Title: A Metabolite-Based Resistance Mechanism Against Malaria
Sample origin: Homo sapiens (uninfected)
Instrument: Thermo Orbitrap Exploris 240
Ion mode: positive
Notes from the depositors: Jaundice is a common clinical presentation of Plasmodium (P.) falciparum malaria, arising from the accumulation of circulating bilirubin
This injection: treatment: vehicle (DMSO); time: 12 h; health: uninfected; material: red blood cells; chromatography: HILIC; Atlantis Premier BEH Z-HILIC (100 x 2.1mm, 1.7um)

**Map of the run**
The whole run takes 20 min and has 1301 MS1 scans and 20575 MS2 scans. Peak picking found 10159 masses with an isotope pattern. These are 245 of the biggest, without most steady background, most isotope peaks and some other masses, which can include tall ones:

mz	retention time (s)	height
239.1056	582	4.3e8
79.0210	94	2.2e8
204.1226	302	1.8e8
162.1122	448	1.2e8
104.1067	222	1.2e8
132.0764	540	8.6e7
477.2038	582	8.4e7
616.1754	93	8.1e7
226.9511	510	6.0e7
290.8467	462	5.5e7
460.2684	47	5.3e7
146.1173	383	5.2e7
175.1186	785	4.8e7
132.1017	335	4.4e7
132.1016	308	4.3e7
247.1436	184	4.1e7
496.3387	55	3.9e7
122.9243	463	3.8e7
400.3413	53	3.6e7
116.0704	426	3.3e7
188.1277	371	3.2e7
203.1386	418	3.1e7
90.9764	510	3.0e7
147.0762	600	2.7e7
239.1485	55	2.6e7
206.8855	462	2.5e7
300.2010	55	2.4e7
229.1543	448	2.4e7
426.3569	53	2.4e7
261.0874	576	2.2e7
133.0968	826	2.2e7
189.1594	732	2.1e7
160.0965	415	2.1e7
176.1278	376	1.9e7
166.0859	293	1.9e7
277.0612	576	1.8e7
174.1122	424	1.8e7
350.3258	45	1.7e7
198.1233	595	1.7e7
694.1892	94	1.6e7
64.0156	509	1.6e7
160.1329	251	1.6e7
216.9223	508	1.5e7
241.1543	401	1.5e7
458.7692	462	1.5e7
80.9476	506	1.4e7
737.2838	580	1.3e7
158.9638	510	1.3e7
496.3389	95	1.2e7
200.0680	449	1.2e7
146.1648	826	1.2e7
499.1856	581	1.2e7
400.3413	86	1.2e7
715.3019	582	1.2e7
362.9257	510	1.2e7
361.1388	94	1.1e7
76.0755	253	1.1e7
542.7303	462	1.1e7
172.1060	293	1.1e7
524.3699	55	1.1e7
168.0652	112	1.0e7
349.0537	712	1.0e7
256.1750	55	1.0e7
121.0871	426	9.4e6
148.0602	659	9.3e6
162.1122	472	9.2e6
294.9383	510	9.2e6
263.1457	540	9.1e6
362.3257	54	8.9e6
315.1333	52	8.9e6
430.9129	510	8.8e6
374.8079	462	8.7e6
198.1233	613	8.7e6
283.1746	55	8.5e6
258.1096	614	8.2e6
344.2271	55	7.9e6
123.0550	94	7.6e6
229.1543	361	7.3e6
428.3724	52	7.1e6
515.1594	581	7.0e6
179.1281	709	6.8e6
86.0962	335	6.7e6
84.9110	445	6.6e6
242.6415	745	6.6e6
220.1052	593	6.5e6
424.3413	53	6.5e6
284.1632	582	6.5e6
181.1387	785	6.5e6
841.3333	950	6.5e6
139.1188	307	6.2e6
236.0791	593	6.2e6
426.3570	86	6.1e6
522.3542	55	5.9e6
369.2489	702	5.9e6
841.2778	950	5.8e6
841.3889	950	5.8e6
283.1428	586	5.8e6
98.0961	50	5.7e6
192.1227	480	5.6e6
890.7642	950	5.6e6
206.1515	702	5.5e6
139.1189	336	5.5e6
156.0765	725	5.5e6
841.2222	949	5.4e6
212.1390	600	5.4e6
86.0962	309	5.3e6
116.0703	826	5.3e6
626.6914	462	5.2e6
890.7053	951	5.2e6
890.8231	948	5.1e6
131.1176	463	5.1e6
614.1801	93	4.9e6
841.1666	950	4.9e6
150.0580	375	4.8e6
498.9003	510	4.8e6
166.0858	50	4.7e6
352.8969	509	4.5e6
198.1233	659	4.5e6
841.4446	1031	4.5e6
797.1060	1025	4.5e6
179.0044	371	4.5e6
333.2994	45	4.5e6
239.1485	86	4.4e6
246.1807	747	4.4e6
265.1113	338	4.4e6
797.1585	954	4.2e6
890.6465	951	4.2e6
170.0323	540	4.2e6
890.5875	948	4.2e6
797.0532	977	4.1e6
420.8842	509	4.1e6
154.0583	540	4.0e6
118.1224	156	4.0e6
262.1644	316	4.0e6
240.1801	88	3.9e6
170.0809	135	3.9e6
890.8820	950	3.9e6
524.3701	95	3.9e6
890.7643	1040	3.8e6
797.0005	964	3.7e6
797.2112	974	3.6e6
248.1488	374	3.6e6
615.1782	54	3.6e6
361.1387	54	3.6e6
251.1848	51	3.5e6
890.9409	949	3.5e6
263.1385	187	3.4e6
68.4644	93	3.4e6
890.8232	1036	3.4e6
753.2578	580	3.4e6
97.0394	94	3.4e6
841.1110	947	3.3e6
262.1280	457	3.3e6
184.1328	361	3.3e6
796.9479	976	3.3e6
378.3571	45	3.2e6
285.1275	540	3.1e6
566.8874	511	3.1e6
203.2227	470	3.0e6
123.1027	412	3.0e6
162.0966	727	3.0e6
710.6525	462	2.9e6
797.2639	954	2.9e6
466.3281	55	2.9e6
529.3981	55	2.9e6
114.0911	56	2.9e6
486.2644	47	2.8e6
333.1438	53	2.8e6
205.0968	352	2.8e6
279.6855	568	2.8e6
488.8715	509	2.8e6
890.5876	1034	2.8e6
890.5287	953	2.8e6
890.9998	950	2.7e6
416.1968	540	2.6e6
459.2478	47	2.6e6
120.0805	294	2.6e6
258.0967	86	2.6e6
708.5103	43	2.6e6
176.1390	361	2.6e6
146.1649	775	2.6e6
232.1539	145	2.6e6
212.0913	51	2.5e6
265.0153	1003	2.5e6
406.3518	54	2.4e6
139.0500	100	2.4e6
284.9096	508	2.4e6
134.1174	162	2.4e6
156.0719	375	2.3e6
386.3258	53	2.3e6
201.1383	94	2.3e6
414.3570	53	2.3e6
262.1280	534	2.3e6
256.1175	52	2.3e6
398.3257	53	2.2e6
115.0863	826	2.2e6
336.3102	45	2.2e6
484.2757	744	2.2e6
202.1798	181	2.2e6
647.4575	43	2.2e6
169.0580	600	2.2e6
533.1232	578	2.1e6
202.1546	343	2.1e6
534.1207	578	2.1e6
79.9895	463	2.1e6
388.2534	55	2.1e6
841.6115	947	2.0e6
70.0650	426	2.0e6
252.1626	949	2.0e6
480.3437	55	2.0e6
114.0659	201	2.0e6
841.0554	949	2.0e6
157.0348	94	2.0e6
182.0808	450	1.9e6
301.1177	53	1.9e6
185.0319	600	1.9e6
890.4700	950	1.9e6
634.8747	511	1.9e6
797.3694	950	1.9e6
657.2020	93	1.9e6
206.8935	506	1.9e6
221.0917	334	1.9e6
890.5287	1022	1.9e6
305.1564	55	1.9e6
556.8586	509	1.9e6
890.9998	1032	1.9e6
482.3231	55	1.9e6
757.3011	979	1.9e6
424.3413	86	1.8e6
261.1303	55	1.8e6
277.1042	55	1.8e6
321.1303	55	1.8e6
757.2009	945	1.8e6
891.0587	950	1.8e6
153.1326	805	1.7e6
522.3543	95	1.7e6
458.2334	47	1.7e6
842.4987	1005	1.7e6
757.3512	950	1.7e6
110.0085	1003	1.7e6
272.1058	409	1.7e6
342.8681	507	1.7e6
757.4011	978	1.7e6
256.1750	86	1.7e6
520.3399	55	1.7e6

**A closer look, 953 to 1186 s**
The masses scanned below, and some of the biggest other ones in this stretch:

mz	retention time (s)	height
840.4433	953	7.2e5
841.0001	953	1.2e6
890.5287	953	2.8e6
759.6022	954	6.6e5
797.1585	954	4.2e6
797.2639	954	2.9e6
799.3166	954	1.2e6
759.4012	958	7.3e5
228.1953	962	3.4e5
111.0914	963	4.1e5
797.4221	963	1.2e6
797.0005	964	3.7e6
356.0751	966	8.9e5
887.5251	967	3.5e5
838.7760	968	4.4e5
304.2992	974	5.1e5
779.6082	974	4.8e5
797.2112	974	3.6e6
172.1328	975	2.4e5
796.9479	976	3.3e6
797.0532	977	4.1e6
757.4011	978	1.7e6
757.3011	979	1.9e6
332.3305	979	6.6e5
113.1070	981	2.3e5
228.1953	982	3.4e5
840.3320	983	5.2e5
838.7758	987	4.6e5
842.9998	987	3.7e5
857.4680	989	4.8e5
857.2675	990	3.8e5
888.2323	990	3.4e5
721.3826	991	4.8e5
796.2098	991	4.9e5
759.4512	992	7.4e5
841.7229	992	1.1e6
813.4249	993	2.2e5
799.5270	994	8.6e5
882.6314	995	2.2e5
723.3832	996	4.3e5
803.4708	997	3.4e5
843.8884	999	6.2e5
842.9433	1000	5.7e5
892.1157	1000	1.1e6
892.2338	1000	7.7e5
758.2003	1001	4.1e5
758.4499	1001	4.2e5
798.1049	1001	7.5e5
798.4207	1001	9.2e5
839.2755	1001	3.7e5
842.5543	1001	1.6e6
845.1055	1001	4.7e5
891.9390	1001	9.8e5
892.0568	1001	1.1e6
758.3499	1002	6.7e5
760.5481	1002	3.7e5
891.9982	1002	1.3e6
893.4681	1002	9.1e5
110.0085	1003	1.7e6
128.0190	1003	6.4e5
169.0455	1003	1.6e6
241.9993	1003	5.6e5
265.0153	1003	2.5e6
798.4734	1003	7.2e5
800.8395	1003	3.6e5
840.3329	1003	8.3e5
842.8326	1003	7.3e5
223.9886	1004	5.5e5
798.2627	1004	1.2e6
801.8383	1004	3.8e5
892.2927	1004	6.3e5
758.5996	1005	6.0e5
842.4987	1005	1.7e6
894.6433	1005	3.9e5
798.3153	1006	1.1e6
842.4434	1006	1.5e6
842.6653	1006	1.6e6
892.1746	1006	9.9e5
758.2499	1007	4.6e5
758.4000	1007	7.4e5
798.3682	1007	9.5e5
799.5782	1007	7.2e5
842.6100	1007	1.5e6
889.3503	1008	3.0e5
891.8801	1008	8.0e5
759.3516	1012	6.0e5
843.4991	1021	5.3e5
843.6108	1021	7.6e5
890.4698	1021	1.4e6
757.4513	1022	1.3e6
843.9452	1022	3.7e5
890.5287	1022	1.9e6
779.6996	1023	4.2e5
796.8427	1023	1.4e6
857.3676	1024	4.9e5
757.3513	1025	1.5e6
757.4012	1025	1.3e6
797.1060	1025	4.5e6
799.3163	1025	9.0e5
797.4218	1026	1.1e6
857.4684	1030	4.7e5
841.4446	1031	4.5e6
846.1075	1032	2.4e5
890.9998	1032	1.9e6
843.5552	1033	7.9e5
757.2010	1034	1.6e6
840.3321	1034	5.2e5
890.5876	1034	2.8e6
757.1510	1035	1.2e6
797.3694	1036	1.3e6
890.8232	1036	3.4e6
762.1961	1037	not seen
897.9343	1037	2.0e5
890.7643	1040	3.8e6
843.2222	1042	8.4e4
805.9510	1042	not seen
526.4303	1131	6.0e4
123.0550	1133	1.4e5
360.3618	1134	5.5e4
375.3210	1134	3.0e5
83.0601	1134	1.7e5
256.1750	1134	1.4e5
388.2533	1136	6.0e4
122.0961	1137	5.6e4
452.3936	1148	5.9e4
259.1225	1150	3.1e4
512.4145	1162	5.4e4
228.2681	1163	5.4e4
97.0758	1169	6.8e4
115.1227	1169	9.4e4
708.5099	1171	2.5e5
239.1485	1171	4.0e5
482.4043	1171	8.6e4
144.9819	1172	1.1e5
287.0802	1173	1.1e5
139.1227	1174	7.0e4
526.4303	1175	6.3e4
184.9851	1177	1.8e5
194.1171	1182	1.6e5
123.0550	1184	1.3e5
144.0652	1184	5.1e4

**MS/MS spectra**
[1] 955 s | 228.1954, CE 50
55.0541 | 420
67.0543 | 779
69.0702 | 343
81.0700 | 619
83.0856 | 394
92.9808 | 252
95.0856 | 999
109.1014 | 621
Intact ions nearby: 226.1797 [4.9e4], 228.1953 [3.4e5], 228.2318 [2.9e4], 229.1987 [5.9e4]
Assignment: Composition C13H26NO2+; not identified further.

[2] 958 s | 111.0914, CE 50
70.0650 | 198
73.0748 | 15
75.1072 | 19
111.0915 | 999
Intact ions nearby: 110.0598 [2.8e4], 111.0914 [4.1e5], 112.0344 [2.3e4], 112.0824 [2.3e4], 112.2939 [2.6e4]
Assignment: Composition C6H11N2+; not identified further.

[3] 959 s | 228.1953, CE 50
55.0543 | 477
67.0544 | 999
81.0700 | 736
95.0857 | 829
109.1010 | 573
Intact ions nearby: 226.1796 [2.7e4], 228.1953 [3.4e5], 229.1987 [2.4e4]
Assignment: Fragments: 95.0857 C7H11+, 67.0544 C5H7+. Composition C13H26NO2+; not identified further.

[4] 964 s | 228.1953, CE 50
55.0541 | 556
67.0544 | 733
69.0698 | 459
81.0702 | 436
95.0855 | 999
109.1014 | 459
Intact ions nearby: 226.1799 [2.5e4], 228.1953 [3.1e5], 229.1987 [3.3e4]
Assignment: Composition C13H26NO2+; not identified further.

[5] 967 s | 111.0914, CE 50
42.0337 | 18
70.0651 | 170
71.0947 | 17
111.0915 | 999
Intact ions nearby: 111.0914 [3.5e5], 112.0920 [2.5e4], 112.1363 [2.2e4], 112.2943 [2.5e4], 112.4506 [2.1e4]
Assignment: Composition C6H11N2+; not identified further.

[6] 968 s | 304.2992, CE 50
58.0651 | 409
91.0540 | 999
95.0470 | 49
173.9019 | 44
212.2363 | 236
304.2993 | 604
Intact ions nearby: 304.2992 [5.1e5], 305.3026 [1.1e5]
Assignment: Benzododecinium, CCCCCCCCCCCC[N+](C)(C)Cc1ccccc1 or a close isomer (C21H38N, [M]+). Likely class: Benzene and substituted derivatives.

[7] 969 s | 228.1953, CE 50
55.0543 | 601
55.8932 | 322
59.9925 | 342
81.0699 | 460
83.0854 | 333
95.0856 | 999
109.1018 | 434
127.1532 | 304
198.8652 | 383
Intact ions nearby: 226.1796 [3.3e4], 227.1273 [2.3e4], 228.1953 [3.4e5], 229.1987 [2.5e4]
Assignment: Composition C13H26NO2+; not identified further.

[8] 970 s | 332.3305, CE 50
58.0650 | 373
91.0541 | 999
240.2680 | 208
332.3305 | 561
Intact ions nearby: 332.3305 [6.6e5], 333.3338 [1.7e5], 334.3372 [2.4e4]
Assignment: Composition C23H42N+; not identified further. Likely class: Benzene and substituted derivatives.

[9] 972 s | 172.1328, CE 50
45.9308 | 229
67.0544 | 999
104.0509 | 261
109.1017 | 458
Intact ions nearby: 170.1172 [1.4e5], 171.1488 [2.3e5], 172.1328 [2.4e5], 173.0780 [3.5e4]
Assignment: Fragment formulas: 109.1017 C8H13+, 67.0544 C5H7+. Composition C9H18NO2+; not identified further.

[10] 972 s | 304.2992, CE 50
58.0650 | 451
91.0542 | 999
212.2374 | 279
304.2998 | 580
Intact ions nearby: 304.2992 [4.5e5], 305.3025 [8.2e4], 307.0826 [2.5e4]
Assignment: Benzododecinium, CCCCCCCCCCCC[N+](C)(C)Cc1ccccc1 or a close isomer (C21H38N, [M]+). Likely class: Benzene and substituted derivatives.

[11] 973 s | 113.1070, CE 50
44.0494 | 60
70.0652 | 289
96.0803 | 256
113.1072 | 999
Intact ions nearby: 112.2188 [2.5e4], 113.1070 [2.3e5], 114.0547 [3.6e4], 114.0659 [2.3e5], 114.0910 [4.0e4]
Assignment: Composition C6H13N2+; not identified further.
Chance of each structure for C6H12N2 [M+H]+: 0.06 2,4,5-trimethyl-2,3-dihydro-1H-imidazole, CC1=C(C)NC(C)N1 | 0.06 5,6-dimethyl-1,2,3,6-tetrahydropyrazine, CC1=NCCNC1C | 0.06 1,2,3,6,7,8-hexahydro-1,4-diazocine, C1=NCCNCCC1 | 0.03 1-[(2R)-pyrrolidin-2-yl]ethanimine, CC(=N)C1CCCN1 | 0.79 other

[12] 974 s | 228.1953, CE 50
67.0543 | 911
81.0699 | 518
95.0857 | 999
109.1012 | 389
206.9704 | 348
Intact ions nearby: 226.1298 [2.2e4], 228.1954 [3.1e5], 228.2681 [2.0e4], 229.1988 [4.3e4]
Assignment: Composition C13H26NO2+; not identified further.

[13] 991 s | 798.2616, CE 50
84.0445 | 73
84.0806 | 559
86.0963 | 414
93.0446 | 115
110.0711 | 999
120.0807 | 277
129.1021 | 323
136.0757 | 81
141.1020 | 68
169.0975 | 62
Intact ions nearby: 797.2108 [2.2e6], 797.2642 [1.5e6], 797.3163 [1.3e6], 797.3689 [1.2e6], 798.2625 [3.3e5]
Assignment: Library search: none. No confident formula. By mass alone: 129.1021 C6H13N2O+, 120.0807 C8H10N+, 110.0711 C5H8N3+, 86.0963 C5H12N+, 84.0806 C5H10N+. Often a marker: 120.0807 (phenylalanine immonium), 110.0711 (histidine immonium), 86.0963 (leucine or isoleucine immonium); isomers are possible. The spectrum may be mixed.

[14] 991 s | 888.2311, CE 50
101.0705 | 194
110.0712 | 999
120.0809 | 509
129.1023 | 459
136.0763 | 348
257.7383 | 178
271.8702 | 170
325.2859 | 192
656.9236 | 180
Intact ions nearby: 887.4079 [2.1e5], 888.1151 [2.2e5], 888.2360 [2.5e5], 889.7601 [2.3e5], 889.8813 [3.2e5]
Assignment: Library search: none. No confident formula. By mass alone: 129.1023 C6H13N2O+, 120.0809 C8H10N+, 110.0712 C5H8N3+, 101.0705 C4H9N2O+. Often a marker: 120.0809 (phenylalanine immonium), 110.0712 (histidine immonium); isomers are possible. The spectrum may be mixed.

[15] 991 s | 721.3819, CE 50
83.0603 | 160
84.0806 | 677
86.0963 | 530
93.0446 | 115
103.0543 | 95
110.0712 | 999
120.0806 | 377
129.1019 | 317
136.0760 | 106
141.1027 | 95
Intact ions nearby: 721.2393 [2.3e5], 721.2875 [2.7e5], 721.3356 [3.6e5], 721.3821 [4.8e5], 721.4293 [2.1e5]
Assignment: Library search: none. No confident formula. By mass alone: 129.1019 C6H13N2O+, 120.0806 C8H10N+, 110.0712 C5H8N3+, 86.0963 C5H12N+, 84.0806 C5H10N+. Often a marker: 120.0806 (phenylalanine immonium), 110.0712 (histidine immonium), 86.0963 (leucine or isoleucine immonium); isomers are possible. The spectrum may be mixed.

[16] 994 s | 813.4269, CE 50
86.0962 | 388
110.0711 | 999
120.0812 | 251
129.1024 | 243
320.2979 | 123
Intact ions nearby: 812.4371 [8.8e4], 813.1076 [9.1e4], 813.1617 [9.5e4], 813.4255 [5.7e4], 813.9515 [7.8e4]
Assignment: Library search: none. No confident formula. By mass alone: 129.1024 C6H13N2O+, 110.0711 C5H8N3+, 86.0962 C5H12N+. Often a marker: 110.0711 (histidine immonium), 86.0962 (leucine or isoleucine immonium); isomers are possible. The spectrum may be mixed.

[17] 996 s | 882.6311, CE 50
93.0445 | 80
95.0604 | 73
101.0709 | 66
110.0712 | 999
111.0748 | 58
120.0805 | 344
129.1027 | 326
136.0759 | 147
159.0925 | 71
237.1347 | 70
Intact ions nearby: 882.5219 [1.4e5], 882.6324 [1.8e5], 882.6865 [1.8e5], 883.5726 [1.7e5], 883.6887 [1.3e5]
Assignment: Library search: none. No confident formula. By mass alone: 136.0759 C8H10NO+, 120.0805 C8H10N+, 110.0712 C5H8N3+, 95.0604 C5H7N2+, 93.0445 C5H5N2+. Often a marker: 120.0805 (phenylalanine immonium), 110.0712 (histidine immonium); isomers are possible. The spectrum may be mixed.

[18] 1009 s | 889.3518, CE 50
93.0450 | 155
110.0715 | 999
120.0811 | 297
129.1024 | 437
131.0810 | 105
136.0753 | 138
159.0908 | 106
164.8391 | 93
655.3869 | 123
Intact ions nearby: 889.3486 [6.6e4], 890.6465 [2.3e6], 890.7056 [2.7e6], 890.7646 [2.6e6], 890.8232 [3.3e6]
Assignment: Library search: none. No confident formula. By mass alone: 136.0753 C8H10NO+, 129.1024 C6H13N2O+, 120.0811 C8H10N+, 110.0715 C5H8N3+, 93.0450 C5H5N2+. Often a marker: 120.0811 (phenylalanine immonium), 110.0715 (histidine immonium); isomers are possible. The spectrum may be mixed.

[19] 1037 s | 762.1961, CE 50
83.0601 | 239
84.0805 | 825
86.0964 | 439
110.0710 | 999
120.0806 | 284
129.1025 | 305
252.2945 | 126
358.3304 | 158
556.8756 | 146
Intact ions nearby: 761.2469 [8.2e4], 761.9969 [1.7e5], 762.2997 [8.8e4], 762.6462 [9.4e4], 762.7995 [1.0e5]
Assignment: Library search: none. No confident formula. By mass alone: 129.1025 C6H13N2O+, 120.0806 C8H10N+, 110.0710 C5H8N3+, 86.0964 C5H12N+, 84.0805 C5H10N+. Often a marker: 120.0806 (phenylalanine immonium), 110.0710 (histidine immonium), 86.0964 (leucine or isoleucine immonium); isomers are possible.

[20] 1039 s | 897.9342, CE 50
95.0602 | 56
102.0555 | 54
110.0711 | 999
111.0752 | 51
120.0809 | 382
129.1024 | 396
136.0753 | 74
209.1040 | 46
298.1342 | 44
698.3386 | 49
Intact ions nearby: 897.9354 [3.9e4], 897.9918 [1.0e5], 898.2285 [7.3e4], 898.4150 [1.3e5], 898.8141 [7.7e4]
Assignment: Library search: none. No confident formula. By mass alone: 136.0753 C8H10NO+, 129.1024 C6H13N2O+, 120.0809 C8H10N+, 110.0711 C5H8N3+, 95.0602 C5H7N2+. Often a marker: 120.0809 (phenylalanine immonium), 110.0711 (histidine immonium); isomers are possible. The spectrum may be mixed.

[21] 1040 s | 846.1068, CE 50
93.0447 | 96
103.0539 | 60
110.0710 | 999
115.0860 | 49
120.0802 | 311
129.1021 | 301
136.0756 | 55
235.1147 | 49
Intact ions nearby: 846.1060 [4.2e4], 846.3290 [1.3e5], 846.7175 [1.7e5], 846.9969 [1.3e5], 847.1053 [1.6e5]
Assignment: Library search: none. No confident formula. By mass alone: 129.1021 C6H13N2O+, 120.0802 C8H10N+, 110.0710 C5H8N3+, 103.0539 C8H7+, 93.0447 C5H5N2+. Often a marker: 120.0802 (phenylalanine immonium), 110.0710 (histidine immonium); isomers are possible. The spectrum may be mixed.

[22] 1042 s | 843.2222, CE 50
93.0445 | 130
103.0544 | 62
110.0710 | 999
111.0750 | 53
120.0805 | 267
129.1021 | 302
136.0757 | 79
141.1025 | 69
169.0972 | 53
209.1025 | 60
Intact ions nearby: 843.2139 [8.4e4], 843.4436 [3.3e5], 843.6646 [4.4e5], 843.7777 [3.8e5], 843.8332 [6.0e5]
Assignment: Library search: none. No confident formula. By mass alone: 136.0757 C8H10NO+, 129.1021 C6H13N2O+, 120.0805 C8H10N+, 110.0710 C5H8N3+, 93.0445 C5H5N2+. Often a marker: 120.0805 (phenylalanine immonium), 110.0710 (histidine immonium); isomers are possible. The spectrum may be mixed.

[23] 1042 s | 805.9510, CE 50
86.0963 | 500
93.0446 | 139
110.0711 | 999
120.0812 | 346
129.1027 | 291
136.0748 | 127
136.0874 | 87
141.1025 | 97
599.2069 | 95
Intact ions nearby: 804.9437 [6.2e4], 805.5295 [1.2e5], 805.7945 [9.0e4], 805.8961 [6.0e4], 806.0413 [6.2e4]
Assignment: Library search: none. No confident formula. By mass alone: 141.1025 C7H13N2O+, 110.0711 C5H8N3+, 93.0446 C5H5N2+, 86.0963 C5H12N+. Often a marker: 110.0711 (histidine immonium), 86.0963 (leucine or isoleucine immonium); isomers are possible.

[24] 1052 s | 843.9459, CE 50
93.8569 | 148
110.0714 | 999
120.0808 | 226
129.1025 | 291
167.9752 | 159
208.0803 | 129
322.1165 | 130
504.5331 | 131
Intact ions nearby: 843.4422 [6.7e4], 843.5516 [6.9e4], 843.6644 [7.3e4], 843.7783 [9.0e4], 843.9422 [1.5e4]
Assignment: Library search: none. No confident formula. By mass alone: 129.1025 C6H13N2O+, 120.0808 C8H10N+, 110.0714 C5H8N3+. Often a marker: 120.0808 (phenylalanine immonium), 110.0714 (histidine immonium); isomers are possible. The spectrum may be mixed.

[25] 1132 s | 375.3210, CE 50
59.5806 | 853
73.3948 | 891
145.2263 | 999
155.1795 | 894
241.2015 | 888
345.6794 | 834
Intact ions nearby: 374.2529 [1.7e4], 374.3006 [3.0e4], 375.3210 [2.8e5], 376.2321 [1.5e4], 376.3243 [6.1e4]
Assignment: Tentative composition C20H43N2O4+. Some main peaks are unassigned, so the spectrum may be mixed.

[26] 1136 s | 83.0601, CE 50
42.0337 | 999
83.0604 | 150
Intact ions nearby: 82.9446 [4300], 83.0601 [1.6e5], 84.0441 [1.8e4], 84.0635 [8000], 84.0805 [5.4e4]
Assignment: Composition C4H7N2+; not identified further. This scan alone may not settle the call.

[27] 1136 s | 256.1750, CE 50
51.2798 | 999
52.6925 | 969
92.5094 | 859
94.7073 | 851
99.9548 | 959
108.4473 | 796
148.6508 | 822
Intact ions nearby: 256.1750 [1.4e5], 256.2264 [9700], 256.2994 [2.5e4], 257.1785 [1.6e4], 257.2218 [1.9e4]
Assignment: Tentative composition C10H26NO6+. Another ion of the same compound would help confirm this. Some main peaks are unassigned, so the spectrum may be mixed.

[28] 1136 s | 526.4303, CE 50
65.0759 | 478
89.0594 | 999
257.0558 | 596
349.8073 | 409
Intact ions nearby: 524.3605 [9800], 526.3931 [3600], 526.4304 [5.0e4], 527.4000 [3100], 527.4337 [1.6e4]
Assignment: Tentative composition C27H60NO8+. This scan alone may not settle the call. Some main peaks are unassigned, so the spectrum may be mixed.

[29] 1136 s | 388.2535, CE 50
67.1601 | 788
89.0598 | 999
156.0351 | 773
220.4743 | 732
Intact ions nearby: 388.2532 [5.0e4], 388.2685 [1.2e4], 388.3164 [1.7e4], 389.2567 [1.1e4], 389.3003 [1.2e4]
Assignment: Tentative composition C16H38NO9+. This scan alone may not settle the call. Some main peaks are unassigned, so the spectrum may be mixed. The spectrum may be mixed.

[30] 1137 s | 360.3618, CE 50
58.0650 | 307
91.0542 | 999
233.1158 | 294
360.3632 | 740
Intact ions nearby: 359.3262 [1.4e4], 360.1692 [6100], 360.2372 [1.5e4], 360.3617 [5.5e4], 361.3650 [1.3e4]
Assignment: Assigned product ions: 91.0542 C7H7+, 58.0650 C3H8N+. Likely Cetalkonium, CCCCCCCCCCCCCCCC[N+](C)(C)Cc1ccccc1 or a close isomer (C25H46N, [M]+). Likely class: Benzene and substituted derivatives.

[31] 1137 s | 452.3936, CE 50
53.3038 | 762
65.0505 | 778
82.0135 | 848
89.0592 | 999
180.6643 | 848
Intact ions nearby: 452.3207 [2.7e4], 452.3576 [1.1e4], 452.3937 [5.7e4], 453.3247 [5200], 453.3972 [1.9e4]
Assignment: Tentative composition C24H54NO6+. This scan alone may not settle the call. Some main peaks are unassigned, so the spectrum may be mixed.

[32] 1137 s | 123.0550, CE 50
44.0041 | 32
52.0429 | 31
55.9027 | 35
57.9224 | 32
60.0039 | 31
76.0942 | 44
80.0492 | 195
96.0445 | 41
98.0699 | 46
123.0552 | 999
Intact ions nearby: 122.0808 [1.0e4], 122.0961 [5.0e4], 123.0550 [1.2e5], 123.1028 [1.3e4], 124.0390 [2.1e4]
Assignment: Composition C6H7N2O+; not identified further. This scan alone may not settle the call.

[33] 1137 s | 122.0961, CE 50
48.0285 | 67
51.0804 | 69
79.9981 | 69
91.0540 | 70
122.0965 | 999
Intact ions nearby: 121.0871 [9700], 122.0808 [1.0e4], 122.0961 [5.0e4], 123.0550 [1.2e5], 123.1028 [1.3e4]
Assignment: Composition C8H12N+; not identified further.

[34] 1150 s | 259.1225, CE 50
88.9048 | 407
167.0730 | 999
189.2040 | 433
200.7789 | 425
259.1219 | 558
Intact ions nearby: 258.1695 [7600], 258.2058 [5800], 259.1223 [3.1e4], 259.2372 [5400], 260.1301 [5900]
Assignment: Tentative composition C18H15N2+.

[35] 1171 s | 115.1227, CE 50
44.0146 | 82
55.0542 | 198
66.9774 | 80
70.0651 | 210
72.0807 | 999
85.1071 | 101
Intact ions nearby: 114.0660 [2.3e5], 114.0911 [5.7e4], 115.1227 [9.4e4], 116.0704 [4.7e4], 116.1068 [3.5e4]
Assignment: Ion C6H15N2+, likely [M+H]+ of C6H14N2; structure open.
Chance of each structure for C6H14N2 [M+H]+: 0.05 2,4,5-trimethylimidazolidine, CC1NC(C)C(C)N1 | 0.04 2-methyl-1,3-diazepane, CC1NCCCCN1 | 0.04 N'-ethenylbutane-1,4-diamine, C=CNCCCCN | 0.03 2-(aziridin-1-yl)-2-methylpropan-1-amine, CC(C)(CN)N1CC1 | 0.84 other

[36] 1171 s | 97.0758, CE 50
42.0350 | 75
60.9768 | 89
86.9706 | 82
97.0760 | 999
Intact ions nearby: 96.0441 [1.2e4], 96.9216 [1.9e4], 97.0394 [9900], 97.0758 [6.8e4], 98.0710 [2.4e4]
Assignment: Tentative composition C5H9N2+.

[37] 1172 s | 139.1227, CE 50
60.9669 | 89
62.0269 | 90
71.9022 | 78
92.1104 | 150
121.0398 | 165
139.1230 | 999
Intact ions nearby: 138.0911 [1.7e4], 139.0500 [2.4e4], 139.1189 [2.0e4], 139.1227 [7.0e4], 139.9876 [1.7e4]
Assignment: Tentative composition C8H15N2+.

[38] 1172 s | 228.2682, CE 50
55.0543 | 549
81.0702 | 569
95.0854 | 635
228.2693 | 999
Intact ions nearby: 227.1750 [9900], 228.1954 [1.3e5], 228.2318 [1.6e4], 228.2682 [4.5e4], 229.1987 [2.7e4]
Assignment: Composition C15H34N+; not identified further. The spectrum may be mixed.

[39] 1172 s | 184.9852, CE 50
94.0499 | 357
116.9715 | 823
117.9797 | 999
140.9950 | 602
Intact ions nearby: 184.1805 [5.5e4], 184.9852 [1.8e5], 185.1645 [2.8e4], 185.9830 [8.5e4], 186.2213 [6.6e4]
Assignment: Likely inorganic or metal-containing ion. This scan alone may not settle the call.

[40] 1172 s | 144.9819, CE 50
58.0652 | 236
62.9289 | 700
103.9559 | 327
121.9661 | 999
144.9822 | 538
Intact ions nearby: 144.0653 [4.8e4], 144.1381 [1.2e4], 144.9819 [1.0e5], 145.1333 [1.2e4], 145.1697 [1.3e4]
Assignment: Likely inorganic or metal-containing ion.

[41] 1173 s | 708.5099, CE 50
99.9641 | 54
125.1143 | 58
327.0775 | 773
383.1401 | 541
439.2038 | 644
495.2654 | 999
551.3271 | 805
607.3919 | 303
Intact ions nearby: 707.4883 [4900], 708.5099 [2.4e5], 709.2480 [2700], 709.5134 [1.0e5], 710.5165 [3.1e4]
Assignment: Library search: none. Tentative formulas, best first: C44H71NO4P+, score 0.41.

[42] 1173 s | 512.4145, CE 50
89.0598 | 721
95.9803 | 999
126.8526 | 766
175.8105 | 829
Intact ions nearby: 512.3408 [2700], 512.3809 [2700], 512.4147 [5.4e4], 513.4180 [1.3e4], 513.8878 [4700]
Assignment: Tentative composition C26H58NO8+. This scan alone may not settle the call. Some main peaks are unassigned, so the spectrum may be mixed.

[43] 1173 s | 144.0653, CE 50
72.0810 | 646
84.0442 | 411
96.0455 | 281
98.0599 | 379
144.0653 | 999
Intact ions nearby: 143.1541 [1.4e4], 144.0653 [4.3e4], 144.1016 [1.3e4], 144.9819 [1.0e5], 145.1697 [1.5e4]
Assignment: Ion C6H10NO3+, likely [M+H]+ of C6H9NO3; structure open.
Chance of each structure for C6H9NO3 [M+H]+: 0.06 Trimethadione, CN1C(=O)OC(C)(C)C1=O | 0.04 Methyl L-pyroglutamate, COC(=O)C1CCC(O)=N1 | 0.03 CC(=O)C1=NCC(O)C1O (in silico) | 0.87 other

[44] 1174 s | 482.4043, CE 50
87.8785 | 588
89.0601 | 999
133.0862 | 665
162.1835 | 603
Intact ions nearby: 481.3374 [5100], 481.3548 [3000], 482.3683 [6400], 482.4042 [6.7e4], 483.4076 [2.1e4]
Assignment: Ion C25H56NO7+, likely [M+NH4]+ of C25H52O7; structure open. Likely class: Organooxygen compounds. This scan alone may not settle the call.

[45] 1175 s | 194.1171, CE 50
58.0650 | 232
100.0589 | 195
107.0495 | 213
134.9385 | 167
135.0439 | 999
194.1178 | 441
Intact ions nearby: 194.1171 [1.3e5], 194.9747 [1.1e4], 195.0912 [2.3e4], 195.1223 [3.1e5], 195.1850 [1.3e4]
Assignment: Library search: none. No confident formula. Mass differences fit C3H9N to 135.0439. By mass alone: 107.0495 C7H7O+, 58.0650 C3H8N+.

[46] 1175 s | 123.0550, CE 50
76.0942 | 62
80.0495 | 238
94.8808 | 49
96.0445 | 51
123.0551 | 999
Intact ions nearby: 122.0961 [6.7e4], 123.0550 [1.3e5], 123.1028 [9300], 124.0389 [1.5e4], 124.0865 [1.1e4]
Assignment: Tentatively Isonicotinamide, NC(=O)c1ccncc1 or a related isomer (C6H6N2O, [M+H]+).

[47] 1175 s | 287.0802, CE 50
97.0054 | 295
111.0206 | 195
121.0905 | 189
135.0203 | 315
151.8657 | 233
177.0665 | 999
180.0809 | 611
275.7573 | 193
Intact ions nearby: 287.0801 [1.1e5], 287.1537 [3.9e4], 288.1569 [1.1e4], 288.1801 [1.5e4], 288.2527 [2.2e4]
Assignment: Tentatively CCC1(COP(C)(=O)OC)COP(C)(=O)OC1 (C9H20O6P2, [M+H]+). This scan alone may not settle the call.
Chance of each structure for C9H20O6P2 [M+H]+: 0.51 CCC1(COP(C)(=O)OC)COP(C)(=O)OC1 | 0.49 other

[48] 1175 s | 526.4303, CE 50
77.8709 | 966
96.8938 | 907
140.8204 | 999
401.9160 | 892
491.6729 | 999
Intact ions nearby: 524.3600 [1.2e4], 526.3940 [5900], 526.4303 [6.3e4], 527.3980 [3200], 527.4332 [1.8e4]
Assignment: Tentative composition C27H60NO8+. This scan alone may not settle the call. Some main peaks are unassigned, so the spectrum may be mixed.

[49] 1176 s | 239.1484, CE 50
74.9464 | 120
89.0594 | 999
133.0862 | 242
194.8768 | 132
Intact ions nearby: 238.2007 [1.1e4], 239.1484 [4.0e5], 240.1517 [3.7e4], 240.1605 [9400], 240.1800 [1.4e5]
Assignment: Fragments: 133.0862 C6H13O3+, 89.0594 C4H9O2+. Tentatively pentaethylene glycol, OCCOCCOCCOCCOCCO (C10H22O6, [M+H]+).
Chance of each structure for C10H22O6 [M+H]+: 0.52 pentaethylene glycol, OCCOCCOCCOCCOCCO | 0.48 other

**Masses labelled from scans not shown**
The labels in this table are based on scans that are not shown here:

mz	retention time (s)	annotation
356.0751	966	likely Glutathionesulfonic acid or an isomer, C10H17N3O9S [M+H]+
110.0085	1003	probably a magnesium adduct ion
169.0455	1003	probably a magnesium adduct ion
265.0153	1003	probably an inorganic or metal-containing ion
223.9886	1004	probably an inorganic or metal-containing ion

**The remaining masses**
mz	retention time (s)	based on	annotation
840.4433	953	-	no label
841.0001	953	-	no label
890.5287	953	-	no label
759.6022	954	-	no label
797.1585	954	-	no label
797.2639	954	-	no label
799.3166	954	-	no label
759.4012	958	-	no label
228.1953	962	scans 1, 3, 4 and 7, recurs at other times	C13H26NO2+ (perhaps background, or a peak's tail)
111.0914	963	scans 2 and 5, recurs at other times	C6H11N2+ (perhaps background, or a peak's tail)
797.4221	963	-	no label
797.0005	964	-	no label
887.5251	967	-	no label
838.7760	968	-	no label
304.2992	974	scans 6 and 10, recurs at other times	Benzododecinium or an isomer, C21H38N [M]+, usually a lab contaminant (perhaps background, or a peak's tail)
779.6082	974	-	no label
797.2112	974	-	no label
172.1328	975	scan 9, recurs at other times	C9H18NO2+ (perhaps background, or a peak's tail)
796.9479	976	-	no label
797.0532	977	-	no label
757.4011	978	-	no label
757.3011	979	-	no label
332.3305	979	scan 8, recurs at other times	C23H42N+ (perhaps background, or a peak's tail)
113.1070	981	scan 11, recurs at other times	C6H13N2+ (perhaps background, or a peak's tail)
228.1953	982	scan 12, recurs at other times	C13H26NO2+ (perhaps background, or a peak's tail)
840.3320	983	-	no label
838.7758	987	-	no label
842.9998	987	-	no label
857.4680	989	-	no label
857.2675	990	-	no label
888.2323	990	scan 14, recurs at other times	no label (perhaps background, or a peak's tail)
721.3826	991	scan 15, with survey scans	probably an isotope peak of 721.0485
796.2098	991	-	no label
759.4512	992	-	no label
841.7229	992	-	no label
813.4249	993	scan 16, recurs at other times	no label (perhaps background, or a peak's tail)
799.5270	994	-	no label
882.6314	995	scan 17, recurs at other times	no label (perhaps background, or a peak's tail)
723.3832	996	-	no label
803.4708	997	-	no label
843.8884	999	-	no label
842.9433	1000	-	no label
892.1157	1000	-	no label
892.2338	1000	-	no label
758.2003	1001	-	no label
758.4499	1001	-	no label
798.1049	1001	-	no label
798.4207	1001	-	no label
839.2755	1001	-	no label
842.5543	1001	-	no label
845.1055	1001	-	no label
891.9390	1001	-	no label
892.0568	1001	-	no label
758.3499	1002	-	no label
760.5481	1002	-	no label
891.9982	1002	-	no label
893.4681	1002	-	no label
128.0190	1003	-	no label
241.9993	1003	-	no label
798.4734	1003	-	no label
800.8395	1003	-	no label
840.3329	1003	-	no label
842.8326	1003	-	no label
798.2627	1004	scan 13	no label
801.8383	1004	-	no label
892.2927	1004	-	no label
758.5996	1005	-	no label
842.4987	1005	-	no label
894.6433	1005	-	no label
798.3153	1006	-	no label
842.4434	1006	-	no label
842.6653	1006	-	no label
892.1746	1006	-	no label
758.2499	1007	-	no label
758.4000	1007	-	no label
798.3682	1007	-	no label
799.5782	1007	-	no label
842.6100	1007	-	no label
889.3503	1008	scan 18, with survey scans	probably an isotope peak of 888.3505
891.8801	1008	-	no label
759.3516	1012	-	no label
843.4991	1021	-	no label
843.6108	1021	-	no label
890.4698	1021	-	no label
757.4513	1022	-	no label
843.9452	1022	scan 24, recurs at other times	no label (perhaps background, or a peak's tail)
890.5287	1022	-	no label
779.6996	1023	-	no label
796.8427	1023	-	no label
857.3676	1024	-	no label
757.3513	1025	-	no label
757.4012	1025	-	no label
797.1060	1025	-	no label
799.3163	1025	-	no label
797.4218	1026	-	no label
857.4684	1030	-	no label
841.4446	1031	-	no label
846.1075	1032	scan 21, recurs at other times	no label (perhaps background, or a peak's tail)
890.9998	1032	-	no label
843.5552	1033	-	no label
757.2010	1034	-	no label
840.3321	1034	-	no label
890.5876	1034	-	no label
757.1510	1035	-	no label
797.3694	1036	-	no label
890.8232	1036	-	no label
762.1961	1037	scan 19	no label
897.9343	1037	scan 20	no label
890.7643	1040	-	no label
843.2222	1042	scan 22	no label
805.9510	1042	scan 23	no label
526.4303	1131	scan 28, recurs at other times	tentatively C27H60NO8+ (the spectrum may be mixed) (perhaps background, or a peak's tail)
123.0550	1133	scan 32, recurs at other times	probably C6H7N2O+ (perhaps background, or a peak's tail)
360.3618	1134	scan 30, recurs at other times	likely Cetalkonium or an isomer, C25H46N [M]+, usually a lab contaminant (perhaps background, or a peak's tail)
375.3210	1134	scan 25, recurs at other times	tentatively C20H43N2O4+ (the spectrum may be mixed) (perhaps background, or a peak's tail)
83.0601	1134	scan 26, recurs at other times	probably C4H7N2+ (perhaps background, or a peak's tail)
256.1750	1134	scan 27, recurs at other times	tentatively C10H26NO6+ (the spectrum may be mixed) (perhaps background, or a peak's tail)
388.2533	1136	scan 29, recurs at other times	tentatively C16H38NO9+ (the spectrum may be mixed) (perhaps background, or a peak's tail)
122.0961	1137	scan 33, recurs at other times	probably C8H12N+ (perhaps background, or a peak's tail)
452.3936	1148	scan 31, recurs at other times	tentatively C24H54NO6+ (the spectrum may be mixed) (perhaps background, or a peak's tail)
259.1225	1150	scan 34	tentatively C18H15N2+
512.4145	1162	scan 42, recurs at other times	tentatively C26H58NO8+ (the spectrum may be mixed) (perhaps background, or a peak's tail)
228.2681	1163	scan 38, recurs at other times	probably C15H34N+ (the spectrum may be mixed) (perhaps background, or a peak's tail)
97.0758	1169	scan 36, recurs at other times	tentatively C5H9N2+ (perhaps background, or a peak's tail)
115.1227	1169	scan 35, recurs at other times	probably C6H14N2 [M+H]+ (perhaps background, or a peak's tail)
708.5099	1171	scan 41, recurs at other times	no label (perhaps background, or a peak's tail)
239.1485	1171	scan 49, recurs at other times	tentatively pentaethylene glycol, C10H22O6 [M+H]+, usually a lab contaminant (perhaps background, or a peak's tail)
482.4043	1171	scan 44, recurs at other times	probably C25H52O7 [M+NH4]+ (perhaps background, or a peak's tail)
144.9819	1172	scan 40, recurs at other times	probably an inorganic or metal-containing ion (perhaps background, or a peak's tail)
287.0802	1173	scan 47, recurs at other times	tentatively CCC1(COP(C)(=O)OC)COP(C)(=O)OC1, C9H20O6P2 [M+H]+, usually a lab contaminant (perhaps background, or a peak's tail)
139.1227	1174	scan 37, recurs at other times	tentatively C8H15N2+ (perhaps background, or a peak's tail)
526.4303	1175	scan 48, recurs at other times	tentatively C27H60NO8+ (the spectrum may be mixed) (perhaps background, or a peak's tail)
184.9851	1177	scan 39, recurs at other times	probably an inorganic or metal-containing ion (perhaps background, or a peak's tail)
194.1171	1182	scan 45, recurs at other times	no label (perhaps background, or a peak's tail)
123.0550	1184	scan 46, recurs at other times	tentatively Isonicotinamide or an isomer, C6H6N2O [M+H]+ (perhaps background, or a peak's tail)
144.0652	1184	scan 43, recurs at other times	probably C6H9NO3 [M+H]+ (perhaps background, or a peak's tail)